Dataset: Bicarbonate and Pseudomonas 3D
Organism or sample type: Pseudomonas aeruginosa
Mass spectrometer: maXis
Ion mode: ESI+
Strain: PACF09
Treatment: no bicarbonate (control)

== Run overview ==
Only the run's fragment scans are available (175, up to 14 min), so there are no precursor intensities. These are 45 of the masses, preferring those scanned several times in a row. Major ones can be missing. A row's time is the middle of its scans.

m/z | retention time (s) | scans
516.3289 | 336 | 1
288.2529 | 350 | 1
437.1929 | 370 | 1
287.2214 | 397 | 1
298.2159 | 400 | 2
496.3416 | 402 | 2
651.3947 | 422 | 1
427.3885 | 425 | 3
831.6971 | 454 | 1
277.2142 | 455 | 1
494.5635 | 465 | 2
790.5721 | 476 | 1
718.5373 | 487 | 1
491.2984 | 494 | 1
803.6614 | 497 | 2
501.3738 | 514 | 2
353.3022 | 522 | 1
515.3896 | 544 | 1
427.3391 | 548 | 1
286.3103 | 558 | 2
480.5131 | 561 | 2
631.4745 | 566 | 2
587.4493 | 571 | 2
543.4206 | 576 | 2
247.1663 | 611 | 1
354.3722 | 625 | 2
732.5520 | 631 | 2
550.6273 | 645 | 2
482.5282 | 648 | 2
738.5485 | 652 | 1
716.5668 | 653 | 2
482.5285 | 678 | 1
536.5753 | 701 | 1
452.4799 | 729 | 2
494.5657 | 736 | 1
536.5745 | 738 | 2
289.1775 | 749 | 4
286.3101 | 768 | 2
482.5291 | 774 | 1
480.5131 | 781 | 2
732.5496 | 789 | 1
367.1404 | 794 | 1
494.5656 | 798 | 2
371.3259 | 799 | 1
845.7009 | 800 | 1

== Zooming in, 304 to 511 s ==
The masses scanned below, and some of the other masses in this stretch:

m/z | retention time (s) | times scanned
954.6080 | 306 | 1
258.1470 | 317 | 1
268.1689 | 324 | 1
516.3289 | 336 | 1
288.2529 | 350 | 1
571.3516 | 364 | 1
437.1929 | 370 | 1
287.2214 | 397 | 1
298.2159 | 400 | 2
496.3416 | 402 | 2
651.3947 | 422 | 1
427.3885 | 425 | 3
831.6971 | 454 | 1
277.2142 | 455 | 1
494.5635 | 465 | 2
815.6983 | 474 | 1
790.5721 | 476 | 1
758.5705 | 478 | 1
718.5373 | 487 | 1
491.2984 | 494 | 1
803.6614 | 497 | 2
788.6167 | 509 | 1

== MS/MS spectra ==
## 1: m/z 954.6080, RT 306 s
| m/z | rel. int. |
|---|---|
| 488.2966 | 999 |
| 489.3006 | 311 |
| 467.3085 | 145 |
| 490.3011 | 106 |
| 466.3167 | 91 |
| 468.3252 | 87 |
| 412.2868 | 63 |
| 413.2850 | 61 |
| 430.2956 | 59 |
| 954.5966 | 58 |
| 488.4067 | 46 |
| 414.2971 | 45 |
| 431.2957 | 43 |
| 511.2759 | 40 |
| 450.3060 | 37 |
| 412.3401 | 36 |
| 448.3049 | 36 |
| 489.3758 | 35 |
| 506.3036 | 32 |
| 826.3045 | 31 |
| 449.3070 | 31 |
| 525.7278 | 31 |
Composition C52H86N2NaO12+; not identified further. What was isolated is the M+1 isotope of that ion.

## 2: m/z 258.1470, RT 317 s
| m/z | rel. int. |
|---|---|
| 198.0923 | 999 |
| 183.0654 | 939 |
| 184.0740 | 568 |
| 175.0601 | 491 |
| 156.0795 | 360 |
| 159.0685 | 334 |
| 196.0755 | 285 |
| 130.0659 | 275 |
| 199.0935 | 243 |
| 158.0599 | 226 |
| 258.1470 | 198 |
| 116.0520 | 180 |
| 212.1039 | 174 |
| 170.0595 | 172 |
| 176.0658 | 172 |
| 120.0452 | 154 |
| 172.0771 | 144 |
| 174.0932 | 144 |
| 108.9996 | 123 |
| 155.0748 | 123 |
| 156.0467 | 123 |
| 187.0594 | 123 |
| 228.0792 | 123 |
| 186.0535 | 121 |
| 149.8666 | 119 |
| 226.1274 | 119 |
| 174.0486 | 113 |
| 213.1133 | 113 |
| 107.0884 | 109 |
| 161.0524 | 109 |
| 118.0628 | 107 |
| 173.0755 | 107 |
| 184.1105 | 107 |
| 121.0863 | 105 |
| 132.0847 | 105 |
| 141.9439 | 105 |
Neutral losses: C2H6O to 212.1039. Small ions: 121.0863 C5H13O3+.

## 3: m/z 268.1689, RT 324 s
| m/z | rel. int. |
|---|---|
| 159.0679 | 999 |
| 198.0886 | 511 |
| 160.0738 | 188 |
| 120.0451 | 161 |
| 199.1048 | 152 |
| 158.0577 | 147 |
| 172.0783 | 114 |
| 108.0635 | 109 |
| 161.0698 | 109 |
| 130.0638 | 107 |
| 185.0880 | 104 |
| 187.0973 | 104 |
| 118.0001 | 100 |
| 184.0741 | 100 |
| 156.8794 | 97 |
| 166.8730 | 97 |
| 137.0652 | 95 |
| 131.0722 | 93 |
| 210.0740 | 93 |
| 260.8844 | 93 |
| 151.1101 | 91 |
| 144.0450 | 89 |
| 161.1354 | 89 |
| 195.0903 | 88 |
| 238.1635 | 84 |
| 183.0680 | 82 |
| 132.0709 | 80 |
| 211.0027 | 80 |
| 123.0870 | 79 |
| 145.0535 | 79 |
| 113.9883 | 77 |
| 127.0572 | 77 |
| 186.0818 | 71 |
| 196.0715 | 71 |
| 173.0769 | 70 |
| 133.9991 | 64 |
Likely formula C18H21NO ([M+H]+, ion C18H22NO+).

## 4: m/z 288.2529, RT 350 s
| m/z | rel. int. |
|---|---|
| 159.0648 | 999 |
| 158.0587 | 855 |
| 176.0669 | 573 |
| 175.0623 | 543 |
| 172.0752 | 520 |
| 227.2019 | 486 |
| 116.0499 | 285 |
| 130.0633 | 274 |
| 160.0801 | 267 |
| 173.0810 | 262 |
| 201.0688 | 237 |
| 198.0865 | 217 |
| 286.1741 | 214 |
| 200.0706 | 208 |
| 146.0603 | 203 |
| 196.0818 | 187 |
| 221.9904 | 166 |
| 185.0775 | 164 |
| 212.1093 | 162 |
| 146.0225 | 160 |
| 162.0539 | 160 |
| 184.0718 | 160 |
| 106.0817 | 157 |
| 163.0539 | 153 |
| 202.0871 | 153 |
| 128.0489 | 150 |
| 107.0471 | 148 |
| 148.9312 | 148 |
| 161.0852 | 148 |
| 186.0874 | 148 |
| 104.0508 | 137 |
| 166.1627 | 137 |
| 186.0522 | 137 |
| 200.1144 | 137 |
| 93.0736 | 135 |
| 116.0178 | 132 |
Tentative composition C16H34NO3+. Much of the strong signal is not assigned to this ion.

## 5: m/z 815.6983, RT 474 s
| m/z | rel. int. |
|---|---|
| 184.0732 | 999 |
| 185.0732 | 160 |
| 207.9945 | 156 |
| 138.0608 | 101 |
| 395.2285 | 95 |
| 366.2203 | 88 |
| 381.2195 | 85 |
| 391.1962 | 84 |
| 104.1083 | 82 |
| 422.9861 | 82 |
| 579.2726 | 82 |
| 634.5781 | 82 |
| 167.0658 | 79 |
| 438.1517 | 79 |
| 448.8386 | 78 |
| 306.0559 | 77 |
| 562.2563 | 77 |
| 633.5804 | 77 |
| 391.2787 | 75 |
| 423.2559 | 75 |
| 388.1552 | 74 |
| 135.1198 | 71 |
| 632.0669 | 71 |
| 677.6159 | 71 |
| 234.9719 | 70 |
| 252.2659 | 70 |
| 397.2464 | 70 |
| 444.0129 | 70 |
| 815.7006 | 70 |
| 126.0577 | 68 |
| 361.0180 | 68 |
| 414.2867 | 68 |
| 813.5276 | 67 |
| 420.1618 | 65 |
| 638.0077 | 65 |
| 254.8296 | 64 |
Level 3: SM 42:1;O2 | C47H95N2O6P | [M+H]+.
Peak formulas, by exact mass:
- 815.7006 = C47H96N2O6P+ (precursor)
- 395.2285 = C17H36N2O6P+
- 184.0732 = C5H15NO4P+

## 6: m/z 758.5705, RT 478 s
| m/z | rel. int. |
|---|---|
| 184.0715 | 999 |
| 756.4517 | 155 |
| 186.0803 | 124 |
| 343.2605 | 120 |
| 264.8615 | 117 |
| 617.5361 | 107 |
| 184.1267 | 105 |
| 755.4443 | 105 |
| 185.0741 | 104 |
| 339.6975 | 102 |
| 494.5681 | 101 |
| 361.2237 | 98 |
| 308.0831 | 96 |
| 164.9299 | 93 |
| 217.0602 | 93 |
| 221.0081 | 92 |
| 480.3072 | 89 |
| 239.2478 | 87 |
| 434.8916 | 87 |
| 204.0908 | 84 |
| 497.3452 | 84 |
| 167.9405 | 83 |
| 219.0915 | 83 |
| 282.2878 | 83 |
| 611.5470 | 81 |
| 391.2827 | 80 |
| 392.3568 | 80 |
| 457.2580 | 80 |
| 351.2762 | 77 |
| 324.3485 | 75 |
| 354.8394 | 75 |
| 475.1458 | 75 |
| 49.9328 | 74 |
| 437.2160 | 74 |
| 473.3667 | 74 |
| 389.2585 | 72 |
Level 3: PC 34:2 | C42H80NO8P | [M+H]+. Sum composition; the individual chains are not resolved.
Peak formulas, by exact mass:
- 494.5681 = C34H72N+
- 480.3072 = C23H47NO7P+
- 391.2827 = C24H39O4+
- 343.2605 = C23H35O2+

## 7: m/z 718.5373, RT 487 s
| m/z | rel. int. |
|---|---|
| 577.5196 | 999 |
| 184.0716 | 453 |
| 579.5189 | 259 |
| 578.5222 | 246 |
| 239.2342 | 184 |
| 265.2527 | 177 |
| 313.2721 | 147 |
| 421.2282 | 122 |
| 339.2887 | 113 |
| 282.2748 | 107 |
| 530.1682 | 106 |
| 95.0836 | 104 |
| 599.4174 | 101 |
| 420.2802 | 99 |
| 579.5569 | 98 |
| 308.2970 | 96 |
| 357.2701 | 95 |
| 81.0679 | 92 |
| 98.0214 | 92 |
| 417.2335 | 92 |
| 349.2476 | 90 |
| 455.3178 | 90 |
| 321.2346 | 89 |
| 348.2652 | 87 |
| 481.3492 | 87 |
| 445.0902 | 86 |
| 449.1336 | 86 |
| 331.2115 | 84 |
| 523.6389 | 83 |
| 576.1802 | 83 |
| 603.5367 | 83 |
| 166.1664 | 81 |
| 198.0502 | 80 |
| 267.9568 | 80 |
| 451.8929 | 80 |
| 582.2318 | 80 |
Composition C39H77NO8P+; not identified further.
Peak formulas, by exact mass:
- 577.5196 = C37H69O4+
- 349.2476 = C18H38O4P+
- 339.2887 = C21H39O3+
- 313.2721 = C19H37O3+
- 265.2527 = C18H33O+
- 184.0716 = C5H15NO4P+

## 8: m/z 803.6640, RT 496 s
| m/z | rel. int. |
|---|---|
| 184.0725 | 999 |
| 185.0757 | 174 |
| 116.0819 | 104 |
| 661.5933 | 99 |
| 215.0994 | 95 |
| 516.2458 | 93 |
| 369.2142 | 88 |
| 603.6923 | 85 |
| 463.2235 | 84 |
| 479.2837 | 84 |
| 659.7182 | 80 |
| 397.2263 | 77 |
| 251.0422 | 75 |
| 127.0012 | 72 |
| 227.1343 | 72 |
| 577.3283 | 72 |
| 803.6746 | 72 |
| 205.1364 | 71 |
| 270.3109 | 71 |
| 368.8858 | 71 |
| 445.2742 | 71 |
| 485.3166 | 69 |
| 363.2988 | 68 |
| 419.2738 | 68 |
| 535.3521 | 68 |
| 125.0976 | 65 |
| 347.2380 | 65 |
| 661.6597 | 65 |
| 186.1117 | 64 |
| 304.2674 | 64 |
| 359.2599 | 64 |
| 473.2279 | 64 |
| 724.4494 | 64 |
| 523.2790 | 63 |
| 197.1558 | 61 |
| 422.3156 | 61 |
Composition C45H92N2O7P+; not identified further.
Peak formulas, by exact mass:
- 661.6597 = C43H85N2O2+
- 535.3521 = C26H52N2O7P+
- 479.2837 = C22H44N2O7P+
- 347.2380 = C25H31O+
- 251.0422 = C7H12N2O6P+
- 186.1117 = C9H16NO3+
- 184.0725 = C5H15NO4P+
- 127.0012 = C5H3O4+

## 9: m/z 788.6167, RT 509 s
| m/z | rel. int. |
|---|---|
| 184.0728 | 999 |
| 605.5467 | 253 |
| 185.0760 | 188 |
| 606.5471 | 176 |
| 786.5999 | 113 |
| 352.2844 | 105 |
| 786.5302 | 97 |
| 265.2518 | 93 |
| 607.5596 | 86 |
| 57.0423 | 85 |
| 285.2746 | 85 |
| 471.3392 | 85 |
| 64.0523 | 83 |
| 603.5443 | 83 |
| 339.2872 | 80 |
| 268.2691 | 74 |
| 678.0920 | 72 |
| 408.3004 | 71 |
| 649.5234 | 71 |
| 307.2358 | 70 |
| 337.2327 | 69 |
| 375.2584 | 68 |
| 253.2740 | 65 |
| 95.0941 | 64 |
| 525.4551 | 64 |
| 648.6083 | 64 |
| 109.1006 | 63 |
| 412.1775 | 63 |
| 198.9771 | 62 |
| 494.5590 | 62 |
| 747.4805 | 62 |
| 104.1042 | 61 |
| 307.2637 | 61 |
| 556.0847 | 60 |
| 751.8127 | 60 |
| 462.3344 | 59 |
PC 36:1, C44H86NO8P, [M+H]+; phosphatidylcholine by its class-specific fragments.
Peak formulas, by exact mass:
- 648.6083 = C38H83NO4P+
- 606.5471 = C38H72NO4+
- 605.5467 = C39H73O4+
- 462.3344 = C24H49NO5P+
- 352.2844 = C21H38NO3+
- 339.2872 = C21H39O3+
- 307.2637 = C20H35O2+
- 265.2518 = C18H33O+
- 184.0728 = C5H15NO4P+
- 109.1006 = C8H13+

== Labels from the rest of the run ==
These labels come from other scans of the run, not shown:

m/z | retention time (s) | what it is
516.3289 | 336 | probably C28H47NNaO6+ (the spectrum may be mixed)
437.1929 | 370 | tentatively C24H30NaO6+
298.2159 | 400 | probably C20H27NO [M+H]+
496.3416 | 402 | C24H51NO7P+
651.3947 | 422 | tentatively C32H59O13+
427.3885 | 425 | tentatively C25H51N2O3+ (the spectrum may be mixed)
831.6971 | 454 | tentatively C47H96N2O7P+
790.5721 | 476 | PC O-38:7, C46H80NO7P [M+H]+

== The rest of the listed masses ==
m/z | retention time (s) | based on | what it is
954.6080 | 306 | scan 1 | perhaps an isotope peak of C52H86N2NaO12+
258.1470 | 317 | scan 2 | no label
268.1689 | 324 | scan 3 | probably C18H21NO [M+H]+
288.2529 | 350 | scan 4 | tentatively C16H34NO3+ (the spectrum may be mixed)
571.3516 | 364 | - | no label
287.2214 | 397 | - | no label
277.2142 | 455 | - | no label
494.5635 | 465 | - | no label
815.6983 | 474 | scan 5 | SM 42:1;O2, C47H95N2O6P [M+H]+
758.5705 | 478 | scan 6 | PC 34:2, C42H80NO8P [M+H]+
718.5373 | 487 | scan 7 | C39H77NO8P+
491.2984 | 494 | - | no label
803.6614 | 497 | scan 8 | C45H92N2O7P+
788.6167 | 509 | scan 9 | PC 36:1, C44H86NO8P [M+H]+